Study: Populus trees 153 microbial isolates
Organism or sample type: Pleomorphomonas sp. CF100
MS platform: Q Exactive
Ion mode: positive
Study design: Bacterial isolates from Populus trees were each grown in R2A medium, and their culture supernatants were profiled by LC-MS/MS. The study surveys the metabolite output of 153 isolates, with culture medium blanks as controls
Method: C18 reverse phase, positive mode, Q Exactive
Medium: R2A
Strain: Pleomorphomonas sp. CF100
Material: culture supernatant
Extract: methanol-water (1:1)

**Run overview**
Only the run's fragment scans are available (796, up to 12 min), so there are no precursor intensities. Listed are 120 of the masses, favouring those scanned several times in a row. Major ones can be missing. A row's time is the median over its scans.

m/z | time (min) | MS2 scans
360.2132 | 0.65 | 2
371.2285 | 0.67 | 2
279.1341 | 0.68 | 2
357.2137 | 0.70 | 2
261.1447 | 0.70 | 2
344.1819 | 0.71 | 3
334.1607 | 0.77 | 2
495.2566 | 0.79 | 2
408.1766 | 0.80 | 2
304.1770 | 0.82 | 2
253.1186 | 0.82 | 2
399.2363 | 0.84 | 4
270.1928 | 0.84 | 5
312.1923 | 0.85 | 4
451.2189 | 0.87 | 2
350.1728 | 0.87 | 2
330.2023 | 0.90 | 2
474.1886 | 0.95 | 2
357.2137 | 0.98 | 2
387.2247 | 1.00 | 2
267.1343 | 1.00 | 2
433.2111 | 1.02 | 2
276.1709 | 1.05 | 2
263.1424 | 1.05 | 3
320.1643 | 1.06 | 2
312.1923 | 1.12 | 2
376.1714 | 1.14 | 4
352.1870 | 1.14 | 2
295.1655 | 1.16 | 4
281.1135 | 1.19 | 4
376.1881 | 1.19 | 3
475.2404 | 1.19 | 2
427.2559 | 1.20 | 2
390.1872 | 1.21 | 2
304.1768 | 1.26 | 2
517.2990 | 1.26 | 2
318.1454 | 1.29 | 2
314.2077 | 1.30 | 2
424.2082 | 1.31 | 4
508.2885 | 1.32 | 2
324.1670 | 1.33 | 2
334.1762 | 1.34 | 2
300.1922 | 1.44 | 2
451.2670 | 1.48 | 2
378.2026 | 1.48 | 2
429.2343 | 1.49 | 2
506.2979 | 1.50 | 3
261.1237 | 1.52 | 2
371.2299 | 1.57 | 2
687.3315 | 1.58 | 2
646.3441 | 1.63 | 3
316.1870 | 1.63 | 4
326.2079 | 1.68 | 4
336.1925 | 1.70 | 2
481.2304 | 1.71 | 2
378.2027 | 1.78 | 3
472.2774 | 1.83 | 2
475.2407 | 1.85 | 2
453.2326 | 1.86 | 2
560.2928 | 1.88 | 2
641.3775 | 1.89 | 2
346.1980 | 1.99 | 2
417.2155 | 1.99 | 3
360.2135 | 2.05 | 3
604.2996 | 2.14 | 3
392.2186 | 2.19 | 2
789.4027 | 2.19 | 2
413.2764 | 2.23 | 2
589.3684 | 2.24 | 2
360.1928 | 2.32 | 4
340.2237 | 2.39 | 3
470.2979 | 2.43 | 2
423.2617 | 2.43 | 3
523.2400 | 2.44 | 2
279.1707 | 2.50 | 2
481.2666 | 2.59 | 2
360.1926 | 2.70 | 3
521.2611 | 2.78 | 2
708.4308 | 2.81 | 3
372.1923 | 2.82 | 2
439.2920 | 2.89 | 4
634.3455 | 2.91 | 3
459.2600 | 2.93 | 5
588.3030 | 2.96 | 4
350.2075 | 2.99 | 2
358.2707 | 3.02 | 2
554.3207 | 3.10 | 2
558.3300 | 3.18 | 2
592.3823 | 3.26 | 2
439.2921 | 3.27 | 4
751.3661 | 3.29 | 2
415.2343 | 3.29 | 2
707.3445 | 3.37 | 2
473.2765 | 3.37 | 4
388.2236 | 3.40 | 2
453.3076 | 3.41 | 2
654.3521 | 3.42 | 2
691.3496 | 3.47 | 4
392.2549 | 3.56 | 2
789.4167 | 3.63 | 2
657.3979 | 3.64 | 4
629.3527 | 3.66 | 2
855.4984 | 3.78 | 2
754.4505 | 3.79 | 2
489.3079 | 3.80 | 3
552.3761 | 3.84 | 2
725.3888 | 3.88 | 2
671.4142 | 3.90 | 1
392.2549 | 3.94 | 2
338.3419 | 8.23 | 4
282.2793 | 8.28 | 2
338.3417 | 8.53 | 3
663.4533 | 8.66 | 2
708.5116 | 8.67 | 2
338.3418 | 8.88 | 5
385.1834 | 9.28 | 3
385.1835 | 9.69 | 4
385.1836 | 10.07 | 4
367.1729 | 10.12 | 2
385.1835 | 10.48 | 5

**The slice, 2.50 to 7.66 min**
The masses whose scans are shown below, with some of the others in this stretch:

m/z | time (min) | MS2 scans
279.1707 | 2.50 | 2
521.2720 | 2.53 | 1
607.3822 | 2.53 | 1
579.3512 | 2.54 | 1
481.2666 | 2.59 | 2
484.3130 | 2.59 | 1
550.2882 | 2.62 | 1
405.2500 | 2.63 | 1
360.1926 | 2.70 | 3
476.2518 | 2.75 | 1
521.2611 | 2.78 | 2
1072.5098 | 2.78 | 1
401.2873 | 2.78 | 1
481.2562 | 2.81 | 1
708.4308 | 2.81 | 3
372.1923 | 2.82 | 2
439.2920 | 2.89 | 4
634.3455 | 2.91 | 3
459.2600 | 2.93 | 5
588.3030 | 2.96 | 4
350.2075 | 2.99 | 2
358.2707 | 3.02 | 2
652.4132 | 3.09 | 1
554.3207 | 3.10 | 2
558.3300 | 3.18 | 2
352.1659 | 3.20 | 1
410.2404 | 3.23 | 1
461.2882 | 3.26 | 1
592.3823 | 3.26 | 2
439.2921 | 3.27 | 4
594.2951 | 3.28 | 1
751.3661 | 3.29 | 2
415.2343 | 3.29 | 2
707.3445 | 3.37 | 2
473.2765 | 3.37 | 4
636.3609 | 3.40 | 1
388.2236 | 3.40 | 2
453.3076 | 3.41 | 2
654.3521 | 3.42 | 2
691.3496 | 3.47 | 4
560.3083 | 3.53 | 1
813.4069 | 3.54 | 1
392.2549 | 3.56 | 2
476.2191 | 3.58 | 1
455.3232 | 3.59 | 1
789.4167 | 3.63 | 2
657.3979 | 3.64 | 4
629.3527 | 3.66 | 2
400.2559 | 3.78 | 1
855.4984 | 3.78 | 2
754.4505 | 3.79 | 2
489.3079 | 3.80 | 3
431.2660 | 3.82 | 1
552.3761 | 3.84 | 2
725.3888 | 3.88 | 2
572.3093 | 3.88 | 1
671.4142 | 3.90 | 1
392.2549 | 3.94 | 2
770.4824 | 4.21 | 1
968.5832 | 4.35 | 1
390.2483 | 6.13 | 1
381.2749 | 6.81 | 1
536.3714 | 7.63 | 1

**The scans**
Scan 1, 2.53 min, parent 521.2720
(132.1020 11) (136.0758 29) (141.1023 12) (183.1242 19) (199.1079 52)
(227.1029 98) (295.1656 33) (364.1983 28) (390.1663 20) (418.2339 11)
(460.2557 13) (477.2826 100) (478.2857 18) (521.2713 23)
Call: Best ion formula, uncertain: C24H37N6O7+.
Annotated peaks: 521.2713 C24H37N6O7+ (precursor); 477.2826 C23H37N6O5+; 460.2557 C23H34N5O5+; 418.2339 C22H32N3O5+; 390.1663 C19H24N3O6+; 364.1983 C17H26N5O4+; 295.1656 C15H23N2O4+; 227.1029 C10H15N2O4+; 199.1079 C9H15N2O3+; 183.1242 C8H15N4O+; 141.1023 C7H13N2O+; 132.1020 C6H14NO2+

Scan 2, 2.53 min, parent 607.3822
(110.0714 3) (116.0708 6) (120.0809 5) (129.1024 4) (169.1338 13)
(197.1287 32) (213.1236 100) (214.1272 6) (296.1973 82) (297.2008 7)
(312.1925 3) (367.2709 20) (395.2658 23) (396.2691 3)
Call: [M+H]+ of C30H50N6O7; a weak lead is CC(C)C(NC(=O)C1CCCN1)C(=O)NC(C(=O)NC(C(=O)N1CCCC1C(=O)N1CCCC1C(=O)O)C(C)C)C(C)C or something close to it. Class: Polypeptides.
Annotated peaks: 395.2658 C20H35N4O4+; 296.1973 C15H26N3O3+; 213.1236 C10H17N2O3+; 197.1287 C10H17N2O2+; 169.1338 C9H17N2O+; 116.0708 C5H10NO2+

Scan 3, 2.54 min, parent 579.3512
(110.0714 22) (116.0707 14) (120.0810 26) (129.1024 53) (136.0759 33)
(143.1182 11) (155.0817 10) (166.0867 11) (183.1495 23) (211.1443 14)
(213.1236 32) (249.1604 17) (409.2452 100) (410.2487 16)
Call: Ranked ion formulas (unconfirmed): C28H47N6O7+, score 0.13. Fragments with one fitting formula: 166.0867 C9H12NO2+, 155.0817 C7H11N2O2+, 143.1182 C7H15N2O+, 116.0707 C5H10NO2+, 110.0714 C5H8N3+. Often a marker: 110.0714 (histidine immonium); isomers are possible.

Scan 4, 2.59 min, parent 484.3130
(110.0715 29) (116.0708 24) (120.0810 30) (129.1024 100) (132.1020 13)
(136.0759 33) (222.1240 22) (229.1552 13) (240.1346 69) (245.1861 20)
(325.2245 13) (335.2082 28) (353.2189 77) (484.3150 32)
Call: Likely formula C23H41N5O6 ([M+H]+, ion C23H42N5O6+).
Annotated peaks: 484.3150 C23H42N5O6+ (precursor); 353.2189 C17H29N4O4+; 335.2082 C17H27N4O3+; 325.2245 C16H29N4O3+; 245.1861 C12H25N2O3+; 240.1346 C11H18N3O3+; 229.1552 C11H21N2O3+; 222.1240 C11H16N3O2+; 132.1020 C6H14NO2+; 116.0708 C5H10NO2+; 110.0715 C5H8N3+

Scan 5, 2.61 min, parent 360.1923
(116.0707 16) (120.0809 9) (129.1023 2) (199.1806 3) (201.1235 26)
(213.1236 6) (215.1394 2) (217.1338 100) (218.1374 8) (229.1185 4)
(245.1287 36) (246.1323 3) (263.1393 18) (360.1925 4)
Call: [M+H]+ of C19H25N3O4; a weak lead is Pro-Phe-Pro, O=C(NC(Cc1ccccc1)C(=O)N1CCCC1C(=O)O)C1CCCN1 or something close to it. Class: Polypeptides.
Possible structures for C19H25N3O4 [M+H]+ (probability): Pro-Phe-Pro, O=C(NC(Cc1ccccc1)C(=O)N1CCCC1C(=O)O)C1CCCN1: 28%; Phe-Pro-Pro, NC(Cc1ccccc1)C(=O)N1CCCC1C(=O)N1CCCC1C(=O)O: 22%; other: 50%
Annotated peaks: 360.1925 C19H26N3O4+ (precursor); 263.1393 C14H19N2O3+; 245.1287 C14H17N2O2+; 229.1185 C10H17N2O4+; 217.1338 C13H17N2O+; 213.1236 C10H17N2O3+; 201.1235 C9H17N2O3+; 116.0707 C5H10NO2+

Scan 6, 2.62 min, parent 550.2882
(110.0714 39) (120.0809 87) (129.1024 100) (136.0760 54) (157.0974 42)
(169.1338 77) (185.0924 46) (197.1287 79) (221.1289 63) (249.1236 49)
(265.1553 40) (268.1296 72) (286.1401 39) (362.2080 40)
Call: Best ion formula, uncertain: C26H40N5O8+. A better scan would help confirm this.
Annotated peaks: 362.2080 C19H28N3O4+; 286.1401 C12H20N3O5+; 268.1296 C12H18N3O4+; 265.1553 C14H21N2O3+; 249.1236 C13H17N2O3+; 221.1289 C12H17N2O2+; 197.1287 C10H17N2O2+; 185.0924 C8H13N2O3+; 169.1338 C9H17N2O+; 157.0974 C7H13N2O2+; 110.0714 C5H8N3+

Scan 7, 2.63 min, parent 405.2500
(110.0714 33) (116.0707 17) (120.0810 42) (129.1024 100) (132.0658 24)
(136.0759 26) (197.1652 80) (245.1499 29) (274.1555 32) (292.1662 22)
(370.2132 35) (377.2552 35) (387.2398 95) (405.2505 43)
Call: Best ion formula, uncertain: C21H33N4O4+.
Annotated peaks: 405.2505 C21H33N4O4+ (precursor); 387.2398 C21H31N4O3+; 377.2552 C20H33N4O3+; 370.2132 C21H28N3O3+; 292.1662 C15H22N3O3+; 274.1555 C15H20N3O2+; 245.1499 C11H21N2O4+; 197.1652 C11H21N2O+; 132.0658 C5H10NO3+; 116.0707 C5H10NO2+; 110.0714 C5H8N3+

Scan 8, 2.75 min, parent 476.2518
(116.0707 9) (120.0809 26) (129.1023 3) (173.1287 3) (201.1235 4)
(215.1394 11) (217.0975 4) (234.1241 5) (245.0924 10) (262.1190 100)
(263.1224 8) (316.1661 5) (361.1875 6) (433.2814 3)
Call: Likely formula C23H33N5O6 ([M+H]+, ion C23H34N5O6+).
Possible structures for C23H33N5O6 [M+H]+ (probability): CC(C)C(NC(=O)C(CC(N)=O)NC(=O)C(N)Cc1ccccc1)C(=O)N1CCCC1C(=O)O (in silico): 14%; other: 86%
Annotated peaks: 361.1875 C18H25N4O4+; 316.1661 C17H22N3O3+; 262.1190 C13H16N3O3+; 245.0924 C13H13N2O3+; 234.1241 C12H16N3O2+; 217.0975 C12H13N2O2+; 215.1394 C10H19N2O3+; 201.1235 C9H17N2O3+; 116.0707 C5H10NO2+

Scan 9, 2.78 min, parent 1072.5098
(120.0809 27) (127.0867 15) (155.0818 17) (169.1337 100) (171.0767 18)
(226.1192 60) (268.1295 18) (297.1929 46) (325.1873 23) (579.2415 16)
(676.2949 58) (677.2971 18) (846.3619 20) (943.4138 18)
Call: Fragments with one fitting formula: 171.0767 C7H11N2O3+, 169.1337 C9H17N2O+, 155.0818 C7H11N2O2+, 127.0867 C6H11N2O+.

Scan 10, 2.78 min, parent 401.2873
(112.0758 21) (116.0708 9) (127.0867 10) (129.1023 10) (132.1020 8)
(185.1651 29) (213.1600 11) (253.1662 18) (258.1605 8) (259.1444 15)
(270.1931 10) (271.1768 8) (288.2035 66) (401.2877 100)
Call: Level 4: C18H36N6O4 | [M+H]+.
Annotated peaks: 401.2877 C18H37N6O4+ (precursor); 288.2035 C12H26N5O3+; 271.1768 C12H23N4O3+; 270.1931 C12H24N5O2+; 258.1605 C15H20N3O+; 253.1662 C12H21N4O2+; 213.1600 C11H21N2O2+; 185.1651 C10H21N2O+; 132.1020 C6H14NO2+; 127.0867 C6H11N2O+; 116.0708 C5H10NO2+; 112.0758 C6H10NO+

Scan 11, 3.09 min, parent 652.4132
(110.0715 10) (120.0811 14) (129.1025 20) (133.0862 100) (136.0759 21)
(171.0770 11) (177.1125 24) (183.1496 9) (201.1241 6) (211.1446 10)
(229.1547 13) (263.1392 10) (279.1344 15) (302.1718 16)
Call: The ion is C28H62NO15+.
Annotated peaks: 177.1125 C8H17O4+; 133.0862 C6H13O3+

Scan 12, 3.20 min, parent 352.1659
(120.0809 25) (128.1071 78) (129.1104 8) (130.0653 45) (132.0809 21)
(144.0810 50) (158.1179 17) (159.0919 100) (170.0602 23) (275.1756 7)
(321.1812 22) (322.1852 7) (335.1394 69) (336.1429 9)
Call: [M+H]+ of C20H21N3O3. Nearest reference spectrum Trp-Phe, NC(Cc1c[nH]c2ccccc12)C(=O)NC(Cc1ccccc1)C(=O)O; the fit is partial, so an isomer is as likely. (Carboxylic acids and derivatives).
Annotated peaks: 335.1394 C20H19N2O3+; 170.0602 C11H8NO+; 159.0919 C10H11N2+; 144.0810 C10H10N+; 132.0809 C9H10N+; 130.0653 C9H8N+

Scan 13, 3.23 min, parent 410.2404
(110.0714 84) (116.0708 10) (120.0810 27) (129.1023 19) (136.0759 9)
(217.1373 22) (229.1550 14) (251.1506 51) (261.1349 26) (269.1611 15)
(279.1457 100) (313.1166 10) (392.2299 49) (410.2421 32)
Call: Likely formula C19H31N5O5 ([M+H]+, ion C19H32N5O5+).
Annotated peaks: 410.2421 C19H32N5O5+ (precursor); 392.2299 C19H30N5O4+; 279.1457 C13H19N4O3+; 269.1611 C12H21N4O3+; 261.1349 C13H17N4O2+; 251.1506 C12H19N4O2+; 229.1550 C11H21N2O3+; 116.0708 C5H10NO2+; 110.0714 C5H8N3+

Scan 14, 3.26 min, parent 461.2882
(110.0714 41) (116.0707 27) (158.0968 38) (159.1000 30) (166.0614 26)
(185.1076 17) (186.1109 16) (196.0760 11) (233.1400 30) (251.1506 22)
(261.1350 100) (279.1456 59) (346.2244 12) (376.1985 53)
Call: Fragments with one fitting formula: 158.0968 C11H12N+, 116.0707 C5H10NO2+, 110.0714 C5H8N3+. Often a marker: 110.0714 (histidine immonium); isomers are possible.

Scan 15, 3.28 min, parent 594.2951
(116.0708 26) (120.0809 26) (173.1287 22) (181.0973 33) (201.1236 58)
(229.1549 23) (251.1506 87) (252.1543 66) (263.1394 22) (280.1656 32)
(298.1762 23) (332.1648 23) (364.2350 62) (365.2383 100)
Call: Likely formula C28H43N5O7S ([M+H]+, ion C28H44N5O7S+).
Annotated peaks: 365.2383 C19H33N4OS+; 364.2350 C18H30N5O3+; 332.1648 C14H26N3O4S+; 298.1762 C14H24N3O4+; 280.1656 C14H22N3O3+; 263.1394 C14H19N2O3+; 252.1543 C15H24OS+•; 251.1506 C12H19N4O2+; 229.1549 C11H21N2O3+; 201.1236 C9H17N2O3+; 181.0973 C9H13N2O2+; 173.1287 C8H17N2O2+; 116.0708 C5H10NO2+

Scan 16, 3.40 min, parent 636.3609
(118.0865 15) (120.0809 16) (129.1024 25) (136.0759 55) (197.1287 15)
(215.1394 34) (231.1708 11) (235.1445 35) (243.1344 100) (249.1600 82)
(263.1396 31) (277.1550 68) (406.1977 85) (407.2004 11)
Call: Likely formula C31H49N5O9 ([M+H]+, ion C31H50N5O9+). Class: Carboxylic acids and derivatives.
Annotated peaks: 406.1977 C20H28N3O6+; 277.1550 C15H21N2O3+; 263.1396 C14H19N2O3+; 249.1600 C14H21N2O2+; 243.1344 C11H19N2O4+; 235.1445 C13H19N2O2+; 231.1708 C11H23N2O3+; 215.1394 C10H19N2O3+; 197.1287 C10H17N2O2+; 118.0865 C5H12NO2+

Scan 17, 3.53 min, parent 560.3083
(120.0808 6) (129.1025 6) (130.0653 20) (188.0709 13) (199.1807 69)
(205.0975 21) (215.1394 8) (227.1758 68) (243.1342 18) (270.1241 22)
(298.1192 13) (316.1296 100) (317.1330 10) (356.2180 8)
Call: Likely formula C28H41N5O7 ([M+H]+, ion C28H42N5O7+). Class: Polypeptides.
Annotated peaks: 356.2180 C17H30N3O5+; 316.1296 C16H18N3O4+; 298.1192 C16H16N3O3+; 270.1241 C15H16N3O2+; 243.1342 C11H19N2O4+; 227.1758 C12H23N2O2+; 215.1394 C10H19N2O3+; 205.0975 C11H13N2O2+; 199.1807 C11H23N2O+; 188.0709 C11H10NO2+; 130.0653 C9H8N+

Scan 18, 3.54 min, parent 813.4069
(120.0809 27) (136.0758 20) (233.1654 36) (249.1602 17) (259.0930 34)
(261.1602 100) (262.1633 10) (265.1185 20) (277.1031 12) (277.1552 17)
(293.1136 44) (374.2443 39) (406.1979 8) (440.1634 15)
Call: No annotation.

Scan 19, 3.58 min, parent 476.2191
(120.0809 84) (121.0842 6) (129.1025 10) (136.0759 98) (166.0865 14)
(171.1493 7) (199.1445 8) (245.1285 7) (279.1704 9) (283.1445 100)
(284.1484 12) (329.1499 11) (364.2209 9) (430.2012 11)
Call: Likely formula C27H29N3O5 ([M+H]+, ion C27H30N3O5+).
Possible structures for C27H29N3O5 [M+H]+ (probability): Phe-Tyr-Phe, NC(Cc1ccccc1)C(=O)NC(Cc1ccc(O)cc1)C(=O)NC(Cc1ccccc1)C(=O)O: 49%; Tyr-Phe-Phe, NC(Cc1ccc(O)cc1)C(=O)NC(Cc1ccccc1)C(=O)NC(Cc1ccccc1)C(=O)O: 13%; Phe-Phe-Tyr, NC(Cc1ccccc1)C(=O)NC(Cc1ccccc1)C(=O)NC(Cc1ccc(O)cc1)C(=O)O: 11%; other: 27%
Annotated peaks: 329.1499 C18H21N2O4+; 283.1445 C17H19N2O2+; 279.1704 C15H23N2O3+; 245.1285 C14H17N2O2+; 199.1445 C10H19N2O2+; 171.1493 C9H19N2O+; 166.0865 C9H12NO2+

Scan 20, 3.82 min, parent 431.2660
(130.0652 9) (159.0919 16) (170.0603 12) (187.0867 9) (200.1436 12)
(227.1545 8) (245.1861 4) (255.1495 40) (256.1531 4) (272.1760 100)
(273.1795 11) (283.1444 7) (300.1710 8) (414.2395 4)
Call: [M+H]+ of C23H34N4O4; a weak lead is CCC(C)C(NC(=O)C(N)Cc1c[nH]c2ccccc12)C(=O)NC(CC(C)C)C(=O)O or something close to it.
Possible structures for C23H34N4O4 [M+H]+ (probability): CCC(C)C(NC(=O)C(N)Cc1c[nH]c2ccccc12)C(=O)NC(CC(C)C)C(=O)O: 13%; CCC(C)C(NC(=O)C(CC(C)C)NC(=O)C(N)Cc1c[nH]c2ccccc12)C(=O)O: 11%; CCC(C)C(NC(=O)C(NC(=O)C(N)Cc1c[nH]c2ccccc12)C(C)CC)C(=O)O: 9%; CC(C)CC(NC(=O)C(CC(C)C)NC(=O)C(N)Cc1c[nH]c2ccccc12)C(=O)O: 9%; other: 58%
Annotated peaks: 300.1710 C17H22N3O2+; 283.1444 C17H19N2O2+; 272.1760 C16H22N3O+; 255.1495 C16H19N2O+; 245.1861 C12H25N2O3+; 227.1545 C15H19N2+; 200.1436 C14H18N+; 187.0867 C11H11N2O+; 170.0603 C11H8NO+; 159.0919 C10H11N2+; 130.0652 C9H8N+

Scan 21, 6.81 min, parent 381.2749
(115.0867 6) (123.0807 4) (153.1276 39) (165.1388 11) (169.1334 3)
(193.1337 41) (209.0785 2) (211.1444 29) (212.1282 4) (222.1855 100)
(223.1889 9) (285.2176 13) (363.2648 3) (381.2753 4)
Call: Likely formula C21H36N2O4 ([M+H]+, ion C21H37N2O4+).
Annotated peaks: 381.2753 C21H37N2O4+ (precursor); 285.2176 C15H29N2O3+; 222.1855 C14H24NO+; 211.1444 C11H19N2O2+; 193.1337 C11H17N2O+; 165.1388 C10H17N2+; 153.1276 C10H17O+; 123.0807 C8H11O+; 115.0867 C5H11N2O+

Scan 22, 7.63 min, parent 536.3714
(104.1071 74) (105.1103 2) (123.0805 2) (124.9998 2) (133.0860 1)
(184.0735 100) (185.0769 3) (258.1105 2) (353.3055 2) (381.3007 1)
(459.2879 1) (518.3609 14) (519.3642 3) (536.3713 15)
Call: Lipid: LPC 19:1 (C27H54NO7P, [M+H]+).
Annotated peaks: 536.3713 C27H55NO7P+ (precursor); 518.3609 C27H53NO6P+; 184.0735 C5H15NO4P+; 104.1071 C5H14NO+

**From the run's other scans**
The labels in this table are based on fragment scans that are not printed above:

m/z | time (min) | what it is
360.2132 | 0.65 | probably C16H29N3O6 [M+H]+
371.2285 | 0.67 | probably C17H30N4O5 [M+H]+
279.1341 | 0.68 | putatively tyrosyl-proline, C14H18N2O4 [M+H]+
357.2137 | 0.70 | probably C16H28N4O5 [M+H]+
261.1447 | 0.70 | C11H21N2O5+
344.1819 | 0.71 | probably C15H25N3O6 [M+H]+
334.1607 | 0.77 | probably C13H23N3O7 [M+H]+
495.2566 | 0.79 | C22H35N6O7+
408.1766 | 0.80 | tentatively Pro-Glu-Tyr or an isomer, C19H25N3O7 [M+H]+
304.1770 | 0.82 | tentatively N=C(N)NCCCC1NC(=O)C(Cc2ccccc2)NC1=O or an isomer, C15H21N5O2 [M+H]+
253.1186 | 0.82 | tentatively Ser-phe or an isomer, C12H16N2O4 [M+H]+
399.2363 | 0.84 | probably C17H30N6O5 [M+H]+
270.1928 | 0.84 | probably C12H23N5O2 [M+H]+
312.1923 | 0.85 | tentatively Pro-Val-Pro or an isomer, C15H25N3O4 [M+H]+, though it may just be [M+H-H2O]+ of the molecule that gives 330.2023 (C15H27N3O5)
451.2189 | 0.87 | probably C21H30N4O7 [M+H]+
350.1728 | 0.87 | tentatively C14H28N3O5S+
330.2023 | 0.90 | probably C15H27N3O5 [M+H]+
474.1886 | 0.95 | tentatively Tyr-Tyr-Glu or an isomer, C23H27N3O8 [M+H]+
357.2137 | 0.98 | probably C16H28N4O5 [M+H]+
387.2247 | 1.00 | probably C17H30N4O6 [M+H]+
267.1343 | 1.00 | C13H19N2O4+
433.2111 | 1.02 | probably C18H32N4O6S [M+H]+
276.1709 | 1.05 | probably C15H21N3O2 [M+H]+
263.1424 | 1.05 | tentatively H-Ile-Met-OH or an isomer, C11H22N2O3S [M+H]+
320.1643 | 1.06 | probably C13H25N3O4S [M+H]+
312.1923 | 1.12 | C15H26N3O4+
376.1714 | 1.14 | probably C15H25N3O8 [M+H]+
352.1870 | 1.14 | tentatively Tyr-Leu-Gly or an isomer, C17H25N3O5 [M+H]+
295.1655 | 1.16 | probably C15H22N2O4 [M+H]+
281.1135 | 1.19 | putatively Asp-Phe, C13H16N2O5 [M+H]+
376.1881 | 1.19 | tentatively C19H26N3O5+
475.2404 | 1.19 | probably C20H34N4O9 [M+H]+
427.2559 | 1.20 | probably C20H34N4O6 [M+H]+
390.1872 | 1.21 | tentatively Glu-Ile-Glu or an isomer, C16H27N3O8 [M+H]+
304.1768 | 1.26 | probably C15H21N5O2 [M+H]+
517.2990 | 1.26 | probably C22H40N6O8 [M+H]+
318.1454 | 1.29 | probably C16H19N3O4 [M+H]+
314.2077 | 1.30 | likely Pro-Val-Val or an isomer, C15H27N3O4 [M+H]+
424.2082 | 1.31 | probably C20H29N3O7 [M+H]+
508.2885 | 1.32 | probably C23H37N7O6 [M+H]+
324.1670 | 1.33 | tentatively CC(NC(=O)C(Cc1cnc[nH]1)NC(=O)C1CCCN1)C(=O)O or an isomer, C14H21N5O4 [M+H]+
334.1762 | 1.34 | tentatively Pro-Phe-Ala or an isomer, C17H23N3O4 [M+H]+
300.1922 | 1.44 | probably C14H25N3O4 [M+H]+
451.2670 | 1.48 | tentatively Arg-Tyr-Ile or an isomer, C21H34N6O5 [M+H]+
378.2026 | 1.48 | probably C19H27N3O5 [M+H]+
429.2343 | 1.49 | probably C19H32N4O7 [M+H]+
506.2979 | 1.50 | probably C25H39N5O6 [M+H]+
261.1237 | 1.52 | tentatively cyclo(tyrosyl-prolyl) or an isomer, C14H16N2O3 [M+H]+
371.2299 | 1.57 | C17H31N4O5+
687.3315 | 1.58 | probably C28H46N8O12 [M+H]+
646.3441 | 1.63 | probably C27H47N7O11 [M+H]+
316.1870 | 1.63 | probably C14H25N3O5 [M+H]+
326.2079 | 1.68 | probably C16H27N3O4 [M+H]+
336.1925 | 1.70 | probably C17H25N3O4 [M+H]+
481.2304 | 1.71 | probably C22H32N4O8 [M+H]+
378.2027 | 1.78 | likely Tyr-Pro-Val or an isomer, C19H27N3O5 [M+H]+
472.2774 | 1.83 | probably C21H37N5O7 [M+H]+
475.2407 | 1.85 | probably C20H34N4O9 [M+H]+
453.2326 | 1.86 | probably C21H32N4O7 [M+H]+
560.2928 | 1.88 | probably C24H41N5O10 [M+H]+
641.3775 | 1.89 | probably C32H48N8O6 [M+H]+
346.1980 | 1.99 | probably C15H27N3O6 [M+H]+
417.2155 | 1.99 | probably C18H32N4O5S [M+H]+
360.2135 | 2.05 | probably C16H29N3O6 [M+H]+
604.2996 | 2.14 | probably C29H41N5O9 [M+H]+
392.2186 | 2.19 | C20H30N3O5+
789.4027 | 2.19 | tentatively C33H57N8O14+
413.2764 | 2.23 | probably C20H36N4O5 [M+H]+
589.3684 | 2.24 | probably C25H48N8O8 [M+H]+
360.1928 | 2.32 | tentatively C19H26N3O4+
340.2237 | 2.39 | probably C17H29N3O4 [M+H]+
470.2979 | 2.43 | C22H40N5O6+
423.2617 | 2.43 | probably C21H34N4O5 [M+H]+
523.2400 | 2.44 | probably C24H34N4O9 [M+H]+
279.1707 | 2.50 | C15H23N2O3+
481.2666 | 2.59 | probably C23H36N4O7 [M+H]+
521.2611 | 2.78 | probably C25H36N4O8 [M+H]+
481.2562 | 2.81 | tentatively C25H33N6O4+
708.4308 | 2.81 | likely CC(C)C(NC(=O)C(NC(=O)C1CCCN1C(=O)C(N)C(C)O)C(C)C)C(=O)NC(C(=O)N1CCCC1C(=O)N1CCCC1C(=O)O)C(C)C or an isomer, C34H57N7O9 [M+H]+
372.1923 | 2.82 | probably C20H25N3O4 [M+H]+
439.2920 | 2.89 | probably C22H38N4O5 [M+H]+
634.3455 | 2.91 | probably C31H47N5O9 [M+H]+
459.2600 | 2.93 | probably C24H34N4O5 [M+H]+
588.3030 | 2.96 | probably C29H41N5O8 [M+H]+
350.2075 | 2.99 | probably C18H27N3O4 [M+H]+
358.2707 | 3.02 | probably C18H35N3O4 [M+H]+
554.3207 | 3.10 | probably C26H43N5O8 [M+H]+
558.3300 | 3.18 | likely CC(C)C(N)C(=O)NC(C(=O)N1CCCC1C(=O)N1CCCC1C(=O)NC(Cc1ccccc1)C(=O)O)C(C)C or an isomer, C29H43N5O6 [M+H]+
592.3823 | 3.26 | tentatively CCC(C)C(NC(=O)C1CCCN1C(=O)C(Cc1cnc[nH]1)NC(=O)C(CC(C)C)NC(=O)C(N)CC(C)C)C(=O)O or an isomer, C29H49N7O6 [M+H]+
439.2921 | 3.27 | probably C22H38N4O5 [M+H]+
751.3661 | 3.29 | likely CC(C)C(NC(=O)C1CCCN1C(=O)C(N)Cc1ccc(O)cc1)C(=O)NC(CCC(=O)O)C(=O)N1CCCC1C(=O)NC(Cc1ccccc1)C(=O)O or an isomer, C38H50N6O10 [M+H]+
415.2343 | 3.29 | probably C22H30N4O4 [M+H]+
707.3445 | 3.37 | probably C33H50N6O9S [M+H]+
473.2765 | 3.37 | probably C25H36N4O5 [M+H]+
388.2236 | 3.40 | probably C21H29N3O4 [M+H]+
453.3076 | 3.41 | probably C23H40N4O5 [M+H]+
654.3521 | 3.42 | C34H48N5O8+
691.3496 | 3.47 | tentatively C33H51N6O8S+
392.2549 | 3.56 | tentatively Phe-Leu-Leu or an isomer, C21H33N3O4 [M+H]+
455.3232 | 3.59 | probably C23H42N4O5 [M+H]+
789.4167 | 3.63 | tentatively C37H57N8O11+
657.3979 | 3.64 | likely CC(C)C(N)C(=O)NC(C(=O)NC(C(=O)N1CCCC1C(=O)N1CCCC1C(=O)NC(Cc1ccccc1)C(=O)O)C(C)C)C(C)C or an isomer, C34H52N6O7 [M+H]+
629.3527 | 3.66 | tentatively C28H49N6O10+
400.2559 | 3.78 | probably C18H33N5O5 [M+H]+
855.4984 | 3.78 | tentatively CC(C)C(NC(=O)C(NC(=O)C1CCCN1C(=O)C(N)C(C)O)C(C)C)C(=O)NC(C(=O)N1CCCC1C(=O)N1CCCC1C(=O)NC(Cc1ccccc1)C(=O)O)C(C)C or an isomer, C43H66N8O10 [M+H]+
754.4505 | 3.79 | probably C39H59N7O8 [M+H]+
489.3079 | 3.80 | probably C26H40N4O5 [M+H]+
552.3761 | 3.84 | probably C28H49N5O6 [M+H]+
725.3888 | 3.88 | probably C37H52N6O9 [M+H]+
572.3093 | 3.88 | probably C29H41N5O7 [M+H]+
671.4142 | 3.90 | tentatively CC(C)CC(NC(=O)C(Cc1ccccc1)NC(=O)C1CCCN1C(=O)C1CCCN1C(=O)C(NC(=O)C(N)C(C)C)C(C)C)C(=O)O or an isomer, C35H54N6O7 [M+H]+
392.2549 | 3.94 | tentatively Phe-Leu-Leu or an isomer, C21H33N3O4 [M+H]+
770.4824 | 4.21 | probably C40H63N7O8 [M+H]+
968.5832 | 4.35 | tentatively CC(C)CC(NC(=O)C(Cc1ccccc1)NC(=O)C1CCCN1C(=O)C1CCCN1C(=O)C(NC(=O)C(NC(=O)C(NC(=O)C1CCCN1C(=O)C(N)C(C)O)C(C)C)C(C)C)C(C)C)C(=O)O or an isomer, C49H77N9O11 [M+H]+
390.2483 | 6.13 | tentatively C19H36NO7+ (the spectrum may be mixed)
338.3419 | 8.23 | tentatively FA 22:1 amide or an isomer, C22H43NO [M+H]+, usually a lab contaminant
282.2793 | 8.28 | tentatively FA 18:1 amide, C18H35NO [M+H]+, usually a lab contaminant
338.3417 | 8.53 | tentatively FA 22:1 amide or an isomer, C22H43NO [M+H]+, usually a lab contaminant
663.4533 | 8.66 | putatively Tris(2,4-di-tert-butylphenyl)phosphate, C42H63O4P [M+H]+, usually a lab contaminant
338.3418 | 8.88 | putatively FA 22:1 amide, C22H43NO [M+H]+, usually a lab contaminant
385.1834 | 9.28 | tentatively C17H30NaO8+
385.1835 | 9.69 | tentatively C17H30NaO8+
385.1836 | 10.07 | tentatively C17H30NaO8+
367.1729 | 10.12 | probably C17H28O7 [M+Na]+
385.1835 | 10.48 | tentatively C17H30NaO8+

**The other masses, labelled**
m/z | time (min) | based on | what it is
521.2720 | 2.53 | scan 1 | tentatively C24H37N6O7+
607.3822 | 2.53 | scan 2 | tentatively CC(C)C(NC(=O)C1CCCN1)C(=O)NC(C(=O)NC(C(=O)N1CCCC1C(=O)N1CCCC1C(=O)O)C(C)C)C(C)C or an isomer, C30H50N6O7 [M+H]+
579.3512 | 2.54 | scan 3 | no label
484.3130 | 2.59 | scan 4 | probably C23H41N5O6 [M+H]+
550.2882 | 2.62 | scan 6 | tentatively C26H40N5O8+
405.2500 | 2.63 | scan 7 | tentatively C21H33N4O4+
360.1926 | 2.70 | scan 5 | tentatively Pro-Phe-Pro or an isomer, C19H25N3O4 [M+H]+
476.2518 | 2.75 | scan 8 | probably C23H33N5O6 [M+H]+
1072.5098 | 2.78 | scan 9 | no label
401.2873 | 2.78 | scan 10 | probably C18H36N6O4 [M+H]+
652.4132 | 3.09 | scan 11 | C28H62NO15+
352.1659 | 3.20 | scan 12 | tentatively Trp-Phe or an isomer, C20H21N3O3 [M+H]+
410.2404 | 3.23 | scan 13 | probably C19H31N5O5 [M+H]+
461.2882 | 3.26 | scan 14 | no label
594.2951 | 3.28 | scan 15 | probably C28H43N5O7S [M+H]+
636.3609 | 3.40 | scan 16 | probably C31H49N5O9 [M+H]+
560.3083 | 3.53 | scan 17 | probably C28H41N5O7 [M+H]+
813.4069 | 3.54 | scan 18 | no label
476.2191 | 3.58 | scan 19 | probably C27H29N3O5 [M+H]+
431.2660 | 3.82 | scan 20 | tentatively CCC(C)C(NC(=O)C(N)Cc1c[nH]c2ccccc12)C(=O)NC(CC(C)C)C(=O)O or an isomer, C23H34N4O4 [M+H]+
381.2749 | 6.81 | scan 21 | probably C21H36N2O4 [M+H]+
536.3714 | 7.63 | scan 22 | LPC 19:1, C27H54NO7P [M+H]+
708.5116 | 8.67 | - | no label